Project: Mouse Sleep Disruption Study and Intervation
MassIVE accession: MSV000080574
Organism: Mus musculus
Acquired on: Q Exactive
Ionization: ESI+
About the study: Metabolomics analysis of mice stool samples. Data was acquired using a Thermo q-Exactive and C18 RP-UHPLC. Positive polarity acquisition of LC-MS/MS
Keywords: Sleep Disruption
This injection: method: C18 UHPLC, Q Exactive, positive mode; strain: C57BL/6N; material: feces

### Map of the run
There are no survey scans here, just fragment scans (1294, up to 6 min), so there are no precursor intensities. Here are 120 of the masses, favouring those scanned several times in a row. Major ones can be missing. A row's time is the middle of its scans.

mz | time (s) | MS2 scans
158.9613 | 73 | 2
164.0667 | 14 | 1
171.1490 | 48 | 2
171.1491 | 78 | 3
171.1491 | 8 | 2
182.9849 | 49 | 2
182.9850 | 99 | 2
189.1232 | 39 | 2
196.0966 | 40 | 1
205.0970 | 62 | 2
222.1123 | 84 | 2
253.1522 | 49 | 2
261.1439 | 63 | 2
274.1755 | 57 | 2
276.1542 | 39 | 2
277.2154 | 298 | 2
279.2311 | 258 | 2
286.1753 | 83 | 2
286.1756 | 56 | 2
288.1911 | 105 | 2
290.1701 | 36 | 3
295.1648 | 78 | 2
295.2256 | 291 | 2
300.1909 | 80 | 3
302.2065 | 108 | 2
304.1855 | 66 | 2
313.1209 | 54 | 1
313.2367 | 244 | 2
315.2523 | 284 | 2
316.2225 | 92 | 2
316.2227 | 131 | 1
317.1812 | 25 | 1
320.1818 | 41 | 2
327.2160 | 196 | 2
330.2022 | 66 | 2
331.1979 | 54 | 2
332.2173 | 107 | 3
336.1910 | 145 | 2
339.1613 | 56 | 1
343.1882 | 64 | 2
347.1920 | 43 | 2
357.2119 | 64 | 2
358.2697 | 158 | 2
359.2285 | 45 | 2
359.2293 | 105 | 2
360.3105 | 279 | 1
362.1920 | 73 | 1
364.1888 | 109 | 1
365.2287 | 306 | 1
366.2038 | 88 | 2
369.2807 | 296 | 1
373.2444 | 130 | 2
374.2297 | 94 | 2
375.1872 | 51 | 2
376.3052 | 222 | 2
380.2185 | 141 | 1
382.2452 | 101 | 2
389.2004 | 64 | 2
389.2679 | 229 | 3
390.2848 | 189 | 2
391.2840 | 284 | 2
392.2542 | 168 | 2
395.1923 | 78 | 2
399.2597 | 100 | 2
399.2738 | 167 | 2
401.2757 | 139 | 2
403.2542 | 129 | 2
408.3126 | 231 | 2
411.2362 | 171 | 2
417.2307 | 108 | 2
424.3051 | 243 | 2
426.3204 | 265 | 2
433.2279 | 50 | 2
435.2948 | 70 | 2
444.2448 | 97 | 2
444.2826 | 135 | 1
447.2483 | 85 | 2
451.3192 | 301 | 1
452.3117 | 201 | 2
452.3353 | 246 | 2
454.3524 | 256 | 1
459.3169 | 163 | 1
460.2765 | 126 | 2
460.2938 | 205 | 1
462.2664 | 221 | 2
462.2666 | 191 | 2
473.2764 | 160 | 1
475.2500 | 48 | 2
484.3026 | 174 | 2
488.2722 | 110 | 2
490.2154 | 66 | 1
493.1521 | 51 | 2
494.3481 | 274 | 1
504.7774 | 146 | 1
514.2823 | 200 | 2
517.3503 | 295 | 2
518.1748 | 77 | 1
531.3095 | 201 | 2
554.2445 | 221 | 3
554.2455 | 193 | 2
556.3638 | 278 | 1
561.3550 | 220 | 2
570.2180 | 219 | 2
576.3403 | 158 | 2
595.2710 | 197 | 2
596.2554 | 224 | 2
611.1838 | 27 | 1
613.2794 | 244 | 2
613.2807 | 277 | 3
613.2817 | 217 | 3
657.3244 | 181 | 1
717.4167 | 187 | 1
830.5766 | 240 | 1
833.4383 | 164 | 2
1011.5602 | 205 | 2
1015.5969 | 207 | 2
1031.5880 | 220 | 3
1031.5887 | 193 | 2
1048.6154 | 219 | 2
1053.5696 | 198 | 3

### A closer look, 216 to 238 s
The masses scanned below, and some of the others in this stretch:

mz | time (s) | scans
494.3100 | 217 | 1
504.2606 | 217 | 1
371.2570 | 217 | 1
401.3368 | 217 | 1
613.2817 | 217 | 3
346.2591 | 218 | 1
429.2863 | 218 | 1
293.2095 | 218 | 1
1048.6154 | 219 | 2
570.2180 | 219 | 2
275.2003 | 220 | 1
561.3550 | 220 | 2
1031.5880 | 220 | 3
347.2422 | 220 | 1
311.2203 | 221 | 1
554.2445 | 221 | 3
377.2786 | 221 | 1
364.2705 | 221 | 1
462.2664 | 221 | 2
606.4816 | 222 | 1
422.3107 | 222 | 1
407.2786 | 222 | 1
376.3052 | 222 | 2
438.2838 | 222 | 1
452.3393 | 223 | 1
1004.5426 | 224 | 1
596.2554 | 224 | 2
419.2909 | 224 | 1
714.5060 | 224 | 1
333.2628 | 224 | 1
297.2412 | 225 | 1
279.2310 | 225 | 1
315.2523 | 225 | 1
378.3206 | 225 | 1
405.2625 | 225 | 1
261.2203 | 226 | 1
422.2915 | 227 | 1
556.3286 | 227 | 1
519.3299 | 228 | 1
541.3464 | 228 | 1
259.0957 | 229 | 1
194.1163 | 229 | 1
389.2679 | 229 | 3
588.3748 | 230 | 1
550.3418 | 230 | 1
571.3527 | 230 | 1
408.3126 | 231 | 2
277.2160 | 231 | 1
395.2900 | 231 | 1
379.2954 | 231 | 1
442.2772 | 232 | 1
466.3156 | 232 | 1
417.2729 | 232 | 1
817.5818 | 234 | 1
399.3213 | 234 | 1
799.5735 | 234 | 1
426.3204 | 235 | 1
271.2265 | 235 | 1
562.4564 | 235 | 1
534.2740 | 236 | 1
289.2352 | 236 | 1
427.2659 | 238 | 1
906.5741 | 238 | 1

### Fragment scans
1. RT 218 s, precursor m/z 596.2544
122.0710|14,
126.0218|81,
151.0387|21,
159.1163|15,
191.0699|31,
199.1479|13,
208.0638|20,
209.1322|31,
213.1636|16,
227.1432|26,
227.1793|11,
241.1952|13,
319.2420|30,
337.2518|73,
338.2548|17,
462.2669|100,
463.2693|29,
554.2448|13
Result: Tentatively 3-Sulfocholyltaurine, CC(CCC(=O)NCCS(=O)(=O)O)C1CCC2C3C(O)CC4CC(OS(=O)(=O)O)CCC4(C)C3CC(O)C12C or a related isomer (C26H45NO10S2, [M+H]+). Estimated probability 0.52. Likely class: Steroids and steroid derivatives.
Chance of each structure for C26H45NO10S2 [M+H]+:
- 3-Sulfocholyltaurine, CC(CCC(=O)NCCS(=O)(=O)O)C1CCC2C3C(O)CC4CC(OS(=O)(=O)O)CCC4(C)C3CC(O)C12C: 25%
- CC(CCC(=O)NCCS(=O)(=O)O)C1CCC2C3C(OS(=O)(=O)O)CC4CC(O)CCC4(C)C3CC(O)C12C: 13%
- CC(CCC(=O)NCCS(=O)(=O)O)C1CCC2C3C(OS(=O)(=O)O)C(O)C4CC(O)CCC4(C)C3CCC12C: 6%
- other: 56%
Peak assignments:
- 126.0218 C2H8NO3S+
- 151.0387 C8H7O3+
- 159.1163 C12H15+
- 191.0699 C11H11O3+
- 199.1479 C15H19+
- 208.0638 C7H14NO4S+
- 209.1322 C16H17+
- 213.1636 C16H21+
- 227.1432 C16H19O+
- 227.1793 C17H23+
- 241.1952 C18H25+
- 319.2420 C24H31+
- 337.2518 C24H33O+
- 462.2669 C22H40NO9+ (C4H6OS2 lost)
- 554.2448 C24H44NO9S2+ (C2H2O lost)

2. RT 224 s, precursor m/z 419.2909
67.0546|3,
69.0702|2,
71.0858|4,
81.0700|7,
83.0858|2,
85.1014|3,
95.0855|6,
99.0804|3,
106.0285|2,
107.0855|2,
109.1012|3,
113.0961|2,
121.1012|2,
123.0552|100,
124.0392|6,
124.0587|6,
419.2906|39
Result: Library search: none. Tentative formulas, best first: C24H39N2O4+ 0.38. Low-mass fragments fit 95.0855 C7H11+, 81.0700 C6H9+.

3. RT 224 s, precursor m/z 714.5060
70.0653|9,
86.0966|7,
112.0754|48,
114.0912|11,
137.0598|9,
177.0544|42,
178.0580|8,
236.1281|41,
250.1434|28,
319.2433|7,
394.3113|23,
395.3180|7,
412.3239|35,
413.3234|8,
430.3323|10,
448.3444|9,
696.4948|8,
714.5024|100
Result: Ion formula probably C39H73NO8P+. The call may need more than this one scan. Estimated probability 0.61.
Peak assignments:
- 70.0653 C4H8N+
- 86.0966 C5H12N+
- 112.0754 C6H10NO+
- 114.0912 C6H12NO+
- 137.0598 C8H9O2+
- 177.0544 C10H9O3+
- 236.1281 C13H18NO3+
- 250.1434 C14H20NO3+
- 319.2433 C24H31+
- 413.3234 C24H45O5+
- 430.3323 C27H44NO3+
- 448.3444 C27H46NO4+
- 696.4948 C39H71NO7P+ (H2O lost)
- 714.5024 C39H73NO8P+ (precursor)

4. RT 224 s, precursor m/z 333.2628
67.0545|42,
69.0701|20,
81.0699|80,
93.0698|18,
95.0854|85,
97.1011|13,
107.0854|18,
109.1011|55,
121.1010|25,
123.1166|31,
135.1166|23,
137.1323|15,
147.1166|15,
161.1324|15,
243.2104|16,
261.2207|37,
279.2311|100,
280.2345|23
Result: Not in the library, but it fragments like 13,14-dihydro Prostaglandin F1-alpha (CCCCCC(O)CCC1C(O)CC(O)C1CCCCCCC(=O)O) offset by -26.0157 = -C2H2. 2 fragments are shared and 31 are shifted. That gives C18H36O5 ([M+H]+). Reads as C2H2 fewer. The scaffold is a hypothesis.
Peak assignments:
- 67.0545 C5H7+
- 69.0701 C5H9+
- 81.0699 C6H9+
- 93.0698 C7H9+
- 95.0854 C7H11+
- 97.1011 C7H13+
- 107.0854 C8H11+
- 109.1011 C8H13+
- 121.1010 C9H13+
- 123.1166 C9H15+
- 135.1166 C10H15+
- 137.1323 C10H17+
- 147.1166 C11H15+
- 161.1324 C12H17+
- 243.2104 C18H27+
- 261.2207 C18H29O+
- 279.2311 C18H31O2+ (3 H2O lost)

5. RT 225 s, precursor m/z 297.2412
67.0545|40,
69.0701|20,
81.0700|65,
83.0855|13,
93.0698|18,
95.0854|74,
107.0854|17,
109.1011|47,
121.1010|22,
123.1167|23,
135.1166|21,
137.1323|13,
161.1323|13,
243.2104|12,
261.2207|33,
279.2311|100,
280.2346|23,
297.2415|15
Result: Elutes with scan 4, and together they fit one molecule, C18H36O5, as [M+H]+ there and [M+H-2H2O]+ here. The ion is then C18H33O3+.
Peak assignments:
- 67.0545 C5H7+
- 69.0701 C5H9+
- 81.0700 C6H9+
- 83.0855 C6H11+
- 93.0698 C7H9+
- 95.0854 C7H11+
- 107.0854 C8H11+ (C10H22O3 lost)
- 109.1011 C8H13+ (C10H20O3 lost)
- 121.1010 C9H13+ (C9H20O3 lost)
- 123.1167 C9H15+ (C9H18O3 lost)
- 135.1166 C10H15+ (C8H18O3 lost)
- 137.1323 C10H17+ (C8H16O3 lost)
- 161.1323 C12H17+
- 243.2104 C18H27+ (3 H2O lost)
- 261.2207 C18H29O+ (2 H2O lost)
- 279.2311 C18H31O2+ (H2O lost)
- 297.2415 C18H33O3+ (precursor)

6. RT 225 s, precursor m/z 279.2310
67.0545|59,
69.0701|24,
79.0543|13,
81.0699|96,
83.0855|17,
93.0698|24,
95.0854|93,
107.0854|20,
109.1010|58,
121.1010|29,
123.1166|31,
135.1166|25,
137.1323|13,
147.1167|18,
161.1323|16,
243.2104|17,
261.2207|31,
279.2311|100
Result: Ion formula C18H31O2+; adduct and structure open. Estimated probability 1.00. Likely class: Fatty Acyls.
Peak assignments:
- 67.0545 C5H7+
- 69.0701 C5H9+
- 79.0543 C6H7+
- 81.0699 C6H9+ (C12H22O2 lost)
- 83.0855 C6H11+ (C12H20O2 lost)
- 93.0698 C7H9+ (C11H22O2 lost)
- 95.0854 C7H11+ (C11H20O2 lost)
- 107.0854 C8H11+ (C10H20O2 lost)
- 109.1010 C8H13+ (C10H18O2 lost)
- 121.1010 C9H13+ (C9H18O2 lost)
- 123.1166 C9H15+ (C9H16O2 lost)
- 135.1166 C10H15+ (C8H16O2 lost)
- 137.1323 C10H17+ (C8H14O2 lost)
- 147.1167 C11H15+ (C7H16O2 lost)
- 161.1323 C12H17+ (C6H14O2 lost)
- 243.2104 C18H27+ (2 H2O lost)
- 261.2207 C18H29O+ (H2O lost)
- 279.2311 C18H31O2+ (precursor)

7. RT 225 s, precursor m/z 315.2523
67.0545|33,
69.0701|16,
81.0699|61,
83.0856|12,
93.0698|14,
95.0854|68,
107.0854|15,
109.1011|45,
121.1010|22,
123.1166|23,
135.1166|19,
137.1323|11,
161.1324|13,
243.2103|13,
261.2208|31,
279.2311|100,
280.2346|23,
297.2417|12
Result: Comes out with scan 4, and the two masses fit one molecule, C18H36O5, as [M+H]+ there and [M+H-H2O]+ here. The ion is then C18H35O4+.
Chance of each structure for C18H34O4 [M+H]+:
- 18-hydroxy-(9,10)-epoxy-octadecanoate, O=C(O)CCCCCCCC1OC1CCCCCCCCO: 10%
- other: 90%
Peak assignments:
- 67.0545 C5H7+
- 69.0701 C5H9+
- 81.0699 C6H9+
- 83.0856 C6H11+
- 93.0698 C7H9+
- 95.0854 C7H11+
- 107.0854 C8H11+
- 109.1011 C8H13+
- 121.1010 C9H13+
- 123.1166 C9H15+ (C9H20O4 lost)
- 135.1166 C10H15+
- 137.1323 C10H17+ (C8H18O4 lost)
- 161.1324 C12H17+
- 243.2103 C18H27+
- 261.2208 C18H29O+ (3 H2O lost)
- 279.2311 C18H31O2+ (2 H2O lost)
- 297.2417 C18H33O3+ (H2O lost)

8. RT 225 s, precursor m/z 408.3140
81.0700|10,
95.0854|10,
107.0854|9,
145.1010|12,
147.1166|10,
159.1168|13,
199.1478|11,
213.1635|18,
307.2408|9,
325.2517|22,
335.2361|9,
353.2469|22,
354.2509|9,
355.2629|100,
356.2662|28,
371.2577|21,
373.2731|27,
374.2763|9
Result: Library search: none. No formula scored well. Low-mass fragments fit 159.1168 C12H15+, 147.1166 C11H15+, 145.1010 C11H13+, 107.0854 C8H11+, 95.0854 C7H11+, 81.0700 C6H9+.

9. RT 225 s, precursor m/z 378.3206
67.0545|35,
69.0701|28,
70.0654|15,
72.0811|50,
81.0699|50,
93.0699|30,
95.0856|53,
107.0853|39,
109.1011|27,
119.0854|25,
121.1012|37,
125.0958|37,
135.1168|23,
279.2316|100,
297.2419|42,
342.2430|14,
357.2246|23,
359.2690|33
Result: Ion formula probably C20H44NO5+. This scan alone may not settle the call. Estimated probability 0.75.
Peak assignments:
- 67.0545 C5H7+
- 69.0701 C5H9+
- 81.0699 C6H9+
- 93.0699 C7H9+
- 95.0856 C7H11+
- 107.0853 C8H11+
- 109.1011 C8H13+
- 119.0854 C9H11+
- 121.1012 C9H13+
- 125.0958 C8H13O+
- 135.1168 C10H15+
- 279.2316 C18H31O2+
- 297.2419 C18H33O3+

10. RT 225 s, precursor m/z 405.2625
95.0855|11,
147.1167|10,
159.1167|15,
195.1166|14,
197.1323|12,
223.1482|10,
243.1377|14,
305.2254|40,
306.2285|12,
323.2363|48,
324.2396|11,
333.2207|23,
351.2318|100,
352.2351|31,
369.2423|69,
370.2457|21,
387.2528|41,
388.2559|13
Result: Ion formula C24H37O5+; adduct and structure open. Estimated probability 1.00. Likely class: Steroids and steroid derivatives.
Peak assignments:
- 95.0855 C7H11+
- 147.1167 C11H15+
- 159.1167 C12H15+
- 195.1166 C15H15+
- 197.1323 C15H17+
- 243.1377 C16H19O2+ (C8H18O3 lost)
- 305.2254 C23H29+
- 323.2363 C23H31O+
- 333.2207 C24H29O+
- 351.2318 C24H31O2+ (3 H2O lost)
- 369.2423 C24H33O3+ (2 H2O lost)
- 387.2528 C24H35O4+ (H2O lost)

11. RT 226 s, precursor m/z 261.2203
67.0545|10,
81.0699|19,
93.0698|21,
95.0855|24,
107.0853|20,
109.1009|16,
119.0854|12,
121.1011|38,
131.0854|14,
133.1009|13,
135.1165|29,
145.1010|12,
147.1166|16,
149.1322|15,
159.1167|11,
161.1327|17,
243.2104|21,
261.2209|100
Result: Ion formula C18H29O+; adduct and structure open. Estimated probability 1.00. Likely class: Fatty Acyls.
Peak assignments:
- 67.0545 C5H7+ (C13H22O lost)
- 81.0699 C6H9+ (C12H20O lost)
- 93.0698 C7H9+ (C11H20O lost)
- 95.0855 C7H11+ (C11H18O lost)
- 107.0853 C8H11+ (C10H18O lost)
- 109.1009 C8H13+ (C10H16O lost)
- 119.0854 C9H11+ (C9H18O lost)
- 121.1011 C9H13+ (C9H16O lost)
- 131.0854 C10H11+ (C8H18O lost)
- 133.1009 C10H13+ (C8H16O lost)
- 135.1165 C10H15+ (C8H14O lost)
- 145.1010 C11H13+ (C7H16O lost)
- 147.1166 C11H15+ (C7H14O lost)
- 149.1322 C11H17+ (C7H12O lost)
- 159.1167 C12H15+ (C6H14O lost)
- 161.1327 C12H17+ (C6H12O lost)
- 243.2104 C18H27+ (H2O lost)
- 261.2209 C18H29O+ (precursor)

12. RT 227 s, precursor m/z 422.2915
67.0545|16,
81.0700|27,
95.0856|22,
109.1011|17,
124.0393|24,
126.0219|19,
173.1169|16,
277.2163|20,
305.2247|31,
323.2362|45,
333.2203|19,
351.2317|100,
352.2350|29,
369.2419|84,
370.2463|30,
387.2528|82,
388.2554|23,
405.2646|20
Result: Ion formula C24H40NO5+; adduct and structure open. Estimated probability 1.00. Likely class: Steroids and steroid derivatives.
Peak assignments:
- 67.0545 C5H7+
- 81.0700 C6H9+
- 95.0856 C7H11+
- 109.1011 C8H13+
- 173.1169 C9H17O3+
- 277.2163 C18H29O2+ (C6H11NO3 lost)
- 305.2247 C23H29+
- 323.2362 C23H31O+
- 333.2203 C24H29O+
- 351.2317 C24H31O2+
- 369.2419 C24H33O3+ (2 H2O + NH3 lost)
- 387.2528 C24H35O4+ (H2O + NH3 lost)
- 405.2646 C24H37O5+ (NH3 lost)

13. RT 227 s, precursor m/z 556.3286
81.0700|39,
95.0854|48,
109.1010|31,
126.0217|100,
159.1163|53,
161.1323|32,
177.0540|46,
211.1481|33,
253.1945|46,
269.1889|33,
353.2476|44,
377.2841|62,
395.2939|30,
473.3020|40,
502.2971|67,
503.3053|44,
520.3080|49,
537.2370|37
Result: Ion C29H50NO7S+, likely [M+H]+ of C29H49NO7S; structure open. Estimated probability 0.82. Likely class: Steroids and steroid derivatives.
Peak assignments:
- 81.0700 C6H9+
- 95.0854 C7H11+
- 109.1010 C8H13+
- 126.0217 C2H8NO3S+
- 159.1163 C12H15+
- 161.1323 C12H17+
- 177.0540 C10H9O3+
- 211.1481 C16H19+
- 253.1945 C19H25+
- 269.1889 C19H25O+
- 377.2841 C27H37O+
- 395.2939 C27H39O2+
- 502.2971 C29H44NO4S+ (3 H2O lost)
- 503.3053 C26H47O7S+ (C3H3N lost)
- 520.3080 C29H46NO5S+ (2 H2O lost)

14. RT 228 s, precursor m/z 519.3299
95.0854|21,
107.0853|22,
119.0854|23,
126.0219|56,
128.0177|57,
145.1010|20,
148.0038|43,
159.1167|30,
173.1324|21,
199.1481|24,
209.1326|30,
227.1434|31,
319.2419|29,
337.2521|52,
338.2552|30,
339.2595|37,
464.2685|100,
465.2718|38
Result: Ion C30H47O7+, likely [M+H]+ of C30H46O7; structure open. This scan alone may not settle the call. Estimated probability 0.78.
Peak assignments:
- 95.0854 C7H11+
- 107.0853 C8H11+
- 119.0854 C9H11+
- 145.1010 C11H13+
- 159.1167 C12H15+
- 173.1324 C13H17+
- 199.1481 C15H19+
- 209.1326 C16H17+
- 227.1434 C16H19O+
- 337.2521 C24H33O+ (C6H14O6 lost)

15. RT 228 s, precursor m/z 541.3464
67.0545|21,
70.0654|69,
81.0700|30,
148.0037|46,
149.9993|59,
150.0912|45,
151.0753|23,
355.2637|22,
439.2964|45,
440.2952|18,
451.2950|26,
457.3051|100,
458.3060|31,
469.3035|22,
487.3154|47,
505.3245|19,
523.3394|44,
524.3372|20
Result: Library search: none. No formula scored well. Neutral losses: 2 H2O to 505.3245, 3 H2O to 487.3154. Low-mass fragments fit 81.0700 C6H9+, 70.0654 C4H8N+, 67.0545 C5H7+.

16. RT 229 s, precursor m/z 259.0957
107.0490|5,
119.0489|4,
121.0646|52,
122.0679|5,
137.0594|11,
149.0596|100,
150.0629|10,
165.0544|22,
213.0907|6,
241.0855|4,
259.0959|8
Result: [M+H]+ of C15H14O4: O-Desmethylangolensin, CC(C(=O)c1ccc(O)cc1O)c1ccc(O)cc1. Estimated probability 0.97. Likely class: Stilbenes.
Chance of each structure for C15H14O4 [M+H]+:
- O-Desmethylangolensin, CC(C(=O)c1ccc(O)cc1O)c1ccc(O)cc1: 97%
- other: 3%
Peak assignments:
- 107.0490 C7H7O+ (C8H8O3 lost)
- 119.0489 C8H7O+ (C7H8O3 lost)
- 121.0646 C8H9O+ (piece *C(C)c1ccc(O)cc1)
- 137.0594 C8H9O2+ (C7H6O2 lost)
- 149.0596 C9H9O2+ (piece *C(=O)C(C)c1ccc(O)cc1)
- 165.0544 C9H9O3+ (piece *C(C)C(=O)c1ccc(O)cc1O)
- 213.0907 C14H13O2+ (CH2O2 lost)
- 259.0959 C15H15O4+ (precursor)

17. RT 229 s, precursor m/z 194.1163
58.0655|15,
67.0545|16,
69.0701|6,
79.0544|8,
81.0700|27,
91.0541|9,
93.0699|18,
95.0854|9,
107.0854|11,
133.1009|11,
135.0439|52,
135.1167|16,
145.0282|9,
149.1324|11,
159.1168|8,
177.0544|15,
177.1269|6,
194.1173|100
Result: Ion formula C11H16NO2+; adduct and structure open. Estimated probability 0.94.
Peak assignments:
- 58.0655 C3H8N+ (C8H8O2 lost)
- 67.0545 C5H7+ (C6H9NO2 lost)
- 69.0701 C5H9+ (C6H7NO2 lost)
- 79.0544 C6H7+ (C5H9NO2 lost)
- 81.0700 C6H9+ (C5H7NO2 lost)
- 91.0541 C7H7+ (C4H9NO2 lost)
- 93.0699 C7H9+ (C4H7NO2 lost)
- 95.0854 C7H11+ (C4H5NO2 lost)
- 107.0854 C8H11+ (C3H5NO2 lost)
- 133.1009 C10H13+ (CH3NO2 lost)
- 135.0439 C8H7O2+ (C3H9N lost)
- 135.1167 C10H15+ (CHNO2 lost)
- 194.1173 C11H16NO2+ (precursor)

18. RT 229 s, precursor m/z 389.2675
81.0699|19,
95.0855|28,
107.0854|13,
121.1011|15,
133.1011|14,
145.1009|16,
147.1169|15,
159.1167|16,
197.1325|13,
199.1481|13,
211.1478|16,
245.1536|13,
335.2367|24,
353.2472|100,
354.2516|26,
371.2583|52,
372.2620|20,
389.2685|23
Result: Ion formula C24H37O4+; adduct and structure open. Estimated probability 1.00. Likely class: Steroids and steroid derivatives.
Peak assignments:
- 81.0699 C6H9+
- 95.0855 C7H11+
- 107.0854 C8H11+
- 121.1011 C9H13+
- 133.1011 C10H13+
- 145.1009 C11H13+
- 147.1169 C11H15+
- 159.1167 C12H15+
- 197.1325 C15H17+ (C9H20O4 lost)
- 199.1481 C15H19+ (C9H18O4 lost)
- 211.1478 C16H19+ (C8H18O4 lost)
- 245.1536 C16H21O2+ (C8H16O2 lost)
- 335.2367 C24H31O+ (3 H2O lost)
- 353.2472 C24H33O2+ (2 H2O lost)
- 371.2583 C24H35O3+ (H2O lost)
- 389.2685 C24H37O4+ (precursor)

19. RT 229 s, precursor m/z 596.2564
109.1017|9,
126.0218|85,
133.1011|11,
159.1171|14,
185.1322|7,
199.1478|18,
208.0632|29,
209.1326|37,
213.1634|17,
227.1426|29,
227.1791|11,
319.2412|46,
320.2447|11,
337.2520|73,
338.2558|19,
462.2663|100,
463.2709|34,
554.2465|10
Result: Tentatively 3-Sulfocholyltaurine, CC(CCC(=O)NCCS(=O)(=O)O)C1CCC2C3C(O)CC4CC(OS(=O)(=O)O)CCC4(C)C3CC(O)C12C or a related isomer (C26H45NO10S2, [M+H]+). Estimated probability 0.52. Likely class: Steroids and steroid derivatives.
Chance of each structure for C26H45NO10S2 [M+H]+:
- 3-Sulfocholyltaurine, CC(CCC(=O)NCCS(=O)(=O)O)C1CCC2C3C(O)CC4CC(OS(=O)(=O)O)CCC4(C)C3CC(O)C12C: 26%
- CC(CCC(=O)NCCS(=O)(=O)O)C1CCC2C3C(OS(=O)(=O)O)CC4CC(O)CCC4(C)C3CC(O)C12C: 13%
- CC(CCC(=O)NCCS(=O)(=O)O)C1CCC2C3C(OS(=O)(=O)O)C(O)C4CC(O)CCC4(C)C3CCC12C: 6%
- other: 55%
Peak assignments:
- 109.1017 C8H13+
- 126.0218 C2H8NO3S+
- 133.1011 C10H13+
- 159.1171 C12H15+
- 185.1322 C14H17+
- 199.1478 C15H19+
- 208.0632 C7H14NO4S+
- 209.1326 C16H17+
- 213.1634 C16H21+
- 227.1426 C16H19O+
- 227.1791 C17H23+
- 319.2412 C24H31+
- 337.2520 C24H33O+
- 554.2465 C24H44NO9S2+ (C2H2O lost)

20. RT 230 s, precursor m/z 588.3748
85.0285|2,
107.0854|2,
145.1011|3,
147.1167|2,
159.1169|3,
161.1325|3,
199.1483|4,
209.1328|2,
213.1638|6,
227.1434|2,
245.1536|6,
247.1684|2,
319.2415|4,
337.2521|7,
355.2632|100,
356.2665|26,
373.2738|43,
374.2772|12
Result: Ion C30H54NO10+, likely [M+NH4]+ of C30H50O10; structure open. Much of the strong signal is not assigned to this ion.

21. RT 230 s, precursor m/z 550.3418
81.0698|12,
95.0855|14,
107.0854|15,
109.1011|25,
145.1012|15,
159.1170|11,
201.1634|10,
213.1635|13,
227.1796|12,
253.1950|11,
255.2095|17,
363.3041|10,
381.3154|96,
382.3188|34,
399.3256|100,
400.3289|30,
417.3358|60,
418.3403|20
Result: Ion C27H52NO8S+, likely [M+NH4]+ of C27H48O8S; structure open.

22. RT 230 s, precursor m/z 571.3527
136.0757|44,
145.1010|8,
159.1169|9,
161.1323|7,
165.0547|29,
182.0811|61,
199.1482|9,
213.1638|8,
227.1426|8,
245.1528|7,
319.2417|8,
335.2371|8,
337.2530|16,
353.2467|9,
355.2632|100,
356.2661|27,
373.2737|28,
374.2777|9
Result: Comes out with scan 20, and together they fit one molecule, C30H50O10, as [M+NH4]+ there and [M+H]+ here. Going by this scan only: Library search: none. Tentative formulas, best first: C36H47N2O4+ 0.10. Low-mass fragments fit 161.1323 C12H17+, 159.1169 C12H15+, 145.1010 C11H13+.

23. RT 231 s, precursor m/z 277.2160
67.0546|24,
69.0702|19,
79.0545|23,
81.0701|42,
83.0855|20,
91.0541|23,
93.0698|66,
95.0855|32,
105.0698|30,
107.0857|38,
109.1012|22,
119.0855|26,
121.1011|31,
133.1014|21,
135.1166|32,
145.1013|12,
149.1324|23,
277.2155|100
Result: Ion formula C18H29O2+; adduct and structure open. Estimated probability 1.00.
Peak assignments:
- 67.0546 C5H7+
- 69.0702 C5H9+
- 79.0545 C6H7+ (C12H22O2 lost)
- 81.0701 C6H9+ (C12H20O2 lost)
- 83.0855 C6H11+ (C12H18O2 lost)
- 91.0541 C7H7+ (C11H22O2 lost)
- 93.0698 C7H9+ (C11H20O2 lost)
- 95.0855 C7H11+ (C11H18O2 lost)
- 105.0698 C8H9+ (C10H20O2 lost)
- 107.0857 C8H11+ (C10H18O2 lost)
- 109.1012 C8H13+ (C10H16O2 lost)
- 119.0855 C9H11+ (C9H18O2 lost)
- 121.1011 C9H13+ (C9H16O2 lost)
- 133.1014 C10H13+ (C8H16O2 lost)
- 135.1166 C10H15+ (C8H14O2 lost)
- 145.1013 C11H13+ (C7H16O2 lost)
- 149.1324 C11H17+ (C7H12O2 lost)
- 277.2155 C18H29O2+ (precursor)

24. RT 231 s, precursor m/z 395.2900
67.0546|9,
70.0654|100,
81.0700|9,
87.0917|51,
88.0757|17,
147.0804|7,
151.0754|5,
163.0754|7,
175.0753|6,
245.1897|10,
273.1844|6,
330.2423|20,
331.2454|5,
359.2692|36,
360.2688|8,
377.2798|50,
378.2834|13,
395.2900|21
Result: Ion formula C22H39N2O4+; adduct and structure open. Estimated probability 0.99.
Peak assignments:
- 67.0546 C5H7+
- 70.0654 C4H8N+
- 81.0700 C6H9+
- 87.0917 C4H11N2+
- 88.0757 C4H10NO+
- 147.0804 C10H11O+
- 151.0754 C9H11O2+
- 163.0754 C10H11O2+
- 175.0753 C11H11O2+
- 245.1897 C17H25O+ (C5H14N2O3 lost)
- 330.2423 C21H32NO2+
- 359.2692 C22H35N2O2+ (2 H2O lost)
- 377.2798 C22H37N2O3+ (H2O lost)
- 395.2900 C22H39N2O4+ (precursor)

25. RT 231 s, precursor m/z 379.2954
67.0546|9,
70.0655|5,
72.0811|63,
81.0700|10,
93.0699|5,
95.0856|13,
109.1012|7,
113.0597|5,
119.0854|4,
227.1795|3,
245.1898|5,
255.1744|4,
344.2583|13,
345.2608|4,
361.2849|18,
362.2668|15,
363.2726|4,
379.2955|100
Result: Ion C22H39N2O3+, likely [M+H]+ of C22H38N2O3; structure open. Estimated probability 0.84.
Peak assignments:
- 67.0546 C5H7+
- 70.0655 C4H8N+
- 72.0811 C4H10N+
- 81.0700 C6H9+
- 93.0699 C7H9+
- 95.0856 C7H11+
- 109.1012 C8H13+
- 113.0597 C6H9O2+
- 119.0854 C9H11+
- 245.1898 C17H25O+ (C5H14N2O2 lost)
- 344.2583 C22H34NO2+ (H2O + NH3 lost)
- 361.2849 C22H37N2O2+ (H2O lost)
- 362.2668 C22H36NO3+ (NH3 lost)
- 379.2955 C22H39N2O3+ (precursor)

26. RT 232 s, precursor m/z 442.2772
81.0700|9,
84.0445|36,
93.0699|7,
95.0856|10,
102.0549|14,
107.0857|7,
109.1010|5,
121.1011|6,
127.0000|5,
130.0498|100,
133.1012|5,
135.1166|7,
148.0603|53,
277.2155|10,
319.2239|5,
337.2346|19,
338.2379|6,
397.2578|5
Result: Ion C23H40NO7+, likely [M+H]+ of C23H39NO7; structure open. Estimated probability 0.74. Likely class: Carboxylic acids and derivatives.
Peak assignments:
- 81.0700 C6H9+
- 84.0445 C4H6NO+
- 93.0699 C7H9+
- 95.0856 C7H11+
- 102.0549 C4H8NO2+
- 107.0857 C8H11+
- 109.1010 C8H13+
- 121.1011 C9H13+
- 130.0498 C5H8NO3+
- 133.1012 C10H13+
- 135.1166 C10H15+
- 148.0603 C5H10NO4+
- 277.2155 C18H29O2+ (C5H11NO5 lost)
- 397.2578 C22H37O6+ (CH3NO lost)

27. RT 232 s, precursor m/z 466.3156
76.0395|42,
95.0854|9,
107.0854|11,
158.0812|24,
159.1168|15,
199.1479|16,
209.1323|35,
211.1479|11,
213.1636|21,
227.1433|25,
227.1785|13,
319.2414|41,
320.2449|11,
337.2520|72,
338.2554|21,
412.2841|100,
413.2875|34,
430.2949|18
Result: C26H43NO6, seen as [M+H]+. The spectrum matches glycocholic acid, CC(CCC(=O)NCC(=O)O)C1CCC2C3C(O)CC4CC(O)CCC4(C)C3CC(O)C12C (MSI level 2). Belongs to Lipids and lipid-like molecules / Steroids and steroid derivatives.
Peak assignments:
- 76.0395 C2H6NO2+
- 95.0854 C7H11+
- 107.0854 C8H11+
- 158.0812 C7H12NO3+ (piece *C(C)CCC(=O)NCC(=O)O)
- 159.1168 C12H15+
- 199.1479 C15H19+
- 209.1323 C16H17+
- 211.1479 C16H19+
- 213.1636 C16H21+
- 227.1433 C16H19O+
- 227.1785 C17H23+
- 319.2414 C24H31+
- 337.2520 C24H33O+
- 412.2841 C26H38NO3+ (3 H2O lost)
- 430.2949 C26H40NO4+ (2 H2O lost)

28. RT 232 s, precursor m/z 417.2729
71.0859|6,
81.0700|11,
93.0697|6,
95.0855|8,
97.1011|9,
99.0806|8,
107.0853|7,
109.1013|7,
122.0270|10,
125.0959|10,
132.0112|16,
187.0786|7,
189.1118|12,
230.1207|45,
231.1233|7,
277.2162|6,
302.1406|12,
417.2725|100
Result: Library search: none. No formula scored well. Low-mass fragments fit 109.1013 C8H13+, 107.0853 C8H11+, 99.0806 C6H11O+, 97.1011 C7H13+, 95.0855 C7H11+, 93.0697 C7H9+, 81.0700 C6H9+, 71.0859 C5H11+.

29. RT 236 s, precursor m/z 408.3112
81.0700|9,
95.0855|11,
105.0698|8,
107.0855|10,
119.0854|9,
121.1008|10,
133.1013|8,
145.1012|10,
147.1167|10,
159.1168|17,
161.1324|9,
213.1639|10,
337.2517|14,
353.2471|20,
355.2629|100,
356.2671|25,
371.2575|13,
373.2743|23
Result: Ion formula C24H42NO4+; adduct and structure open. Estimated probability 1.00. Likely class: Steroids and steroid derivatives.
Peak assignments:
- 81.0700 C6H9+
- 95.0855 C7H11+
- 105.0698 C8H9+
- 107.0855 C8H11+
- 119.0854 C9H11+
- 121.1008 C9H13+
- 133.1013 C10H13+
- 145.1012 C11H13+
- 147.1167 C11H15+
- 159.1168 C12H15+
- 161.1324 C12H17+
- 213.1639 C16H21+
- 337.2517 C24H33O+
- 355.2629 C24H35O2+ (2 H2O + NH3 lost)
- 373.2743 C24H37O3+ (H2O + NH3 lost)

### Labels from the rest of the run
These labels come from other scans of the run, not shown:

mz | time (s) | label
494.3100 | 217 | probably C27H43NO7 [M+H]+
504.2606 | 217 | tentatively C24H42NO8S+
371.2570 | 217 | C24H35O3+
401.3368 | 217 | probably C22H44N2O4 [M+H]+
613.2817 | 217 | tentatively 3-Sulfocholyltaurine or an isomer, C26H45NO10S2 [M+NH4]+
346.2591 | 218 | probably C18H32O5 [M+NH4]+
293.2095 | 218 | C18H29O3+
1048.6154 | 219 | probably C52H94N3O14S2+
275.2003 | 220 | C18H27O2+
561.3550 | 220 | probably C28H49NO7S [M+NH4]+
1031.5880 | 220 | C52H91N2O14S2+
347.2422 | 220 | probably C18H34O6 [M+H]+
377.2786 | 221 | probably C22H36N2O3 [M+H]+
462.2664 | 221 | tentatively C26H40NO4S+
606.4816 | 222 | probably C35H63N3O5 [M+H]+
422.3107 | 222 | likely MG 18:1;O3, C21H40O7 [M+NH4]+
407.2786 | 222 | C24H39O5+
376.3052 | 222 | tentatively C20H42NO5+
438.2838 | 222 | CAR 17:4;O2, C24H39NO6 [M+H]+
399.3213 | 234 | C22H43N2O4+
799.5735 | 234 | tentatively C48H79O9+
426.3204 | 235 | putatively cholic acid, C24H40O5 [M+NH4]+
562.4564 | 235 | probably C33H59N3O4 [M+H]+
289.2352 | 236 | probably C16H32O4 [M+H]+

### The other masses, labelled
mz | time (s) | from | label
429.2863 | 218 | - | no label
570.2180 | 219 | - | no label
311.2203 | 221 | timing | probably [M+H-2H2O]+ of the molecule that gives 347.2422 (C18H34O6)
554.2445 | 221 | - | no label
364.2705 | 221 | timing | probably [M+NH4]+ of the molecule that gives 347.2422 (C18H34O6)
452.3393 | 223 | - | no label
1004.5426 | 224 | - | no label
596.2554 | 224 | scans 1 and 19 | tentatively 3-Sulfocholyltaurine or an isomer, C26H45NO10S2 [M+H]+
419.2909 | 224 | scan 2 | no label
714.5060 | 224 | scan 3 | tentatively C39H73NO8P+
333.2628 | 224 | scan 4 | probably C18H36O5 [M+H]+
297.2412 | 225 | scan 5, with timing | probably [M+H-2H2O]+ of the molecule that gives 333.2628 (C18H36O5)
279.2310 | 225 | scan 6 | C18H31O2+
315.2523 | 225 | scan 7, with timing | probably [M+H-H2O]+ of the molecule that gives 333.2628 (C18H36O5)
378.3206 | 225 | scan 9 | tentatively C20H44NO5+
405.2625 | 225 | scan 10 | C24H37O5+
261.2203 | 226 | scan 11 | C18H29O+
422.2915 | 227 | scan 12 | C24H40NO5+
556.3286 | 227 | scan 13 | probably C29H49NO7S [M+H]+
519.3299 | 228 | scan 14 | probably C30H46O7 [M+H]+
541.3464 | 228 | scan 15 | no label
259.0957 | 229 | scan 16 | O-Desmethylangolensin, C15H14O4 [M+H]+
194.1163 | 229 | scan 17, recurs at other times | C11H16NO2+ (perhaps background, or a peak's tail)
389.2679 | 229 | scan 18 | C24H37O4+
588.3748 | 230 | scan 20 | probably C30H50O10 [M+NH4]+ (the spectrum may be mixed)
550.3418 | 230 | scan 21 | probably C27H48O8S [M+NH4]+
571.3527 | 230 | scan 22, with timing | probably [M+H]+ of the molecule that gives 588.3748 (C30H50O10)
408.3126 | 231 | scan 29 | C24H42NO4+
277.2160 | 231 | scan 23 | C18H29O2+
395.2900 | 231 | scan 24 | C22H39N2O4+
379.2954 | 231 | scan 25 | probably C22H38N2O3 [M+H]+
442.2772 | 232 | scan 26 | probably C23H39NO7 [M+H]+
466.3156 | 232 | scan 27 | putatively glycocholic acid, C26H43NO6 [M+H]+
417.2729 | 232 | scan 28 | no label
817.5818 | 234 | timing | probably [2M+H]+ of the molecule that gives 426.3204 (putatively cholic acid)
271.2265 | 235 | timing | probably [M+H-H2O]+ of the molecule that gives 289.2352 (C16H32O4)
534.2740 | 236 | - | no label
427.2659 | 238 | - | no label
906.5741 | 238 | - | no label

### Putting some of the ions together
- At 220 s, 3 masses probably come from one molecule, C18H34O6: 347.2422 [M+H]+, 364.2705 [M+NH4]+ and 311.2203 [M+H-2H2O]+.
- At 224 s, 3 masses probably come from one molecule, C18H36O5: 333.2628 [M+H]+, 315.2523 [M+H-H2O]+ and 297.2412 [M+H-2H2O]+.
- At 230 s, 2 masses probably come from one molecule, C30H50O10: 588.3748 [M+NH4]+ and 571.3527 [M+H]+.
- At 235 s, 2 masses probably come from one molecule, putatively cholic acid (C24H40O5): 426.3204 [M+NH4]+ and 817.5818 [2M+H]+.
- At 236 s, 2 masses probably come from one molecule, C16H32O4: 289.2352 [M+H]+ and 271.2265 [M+H-H2O]+.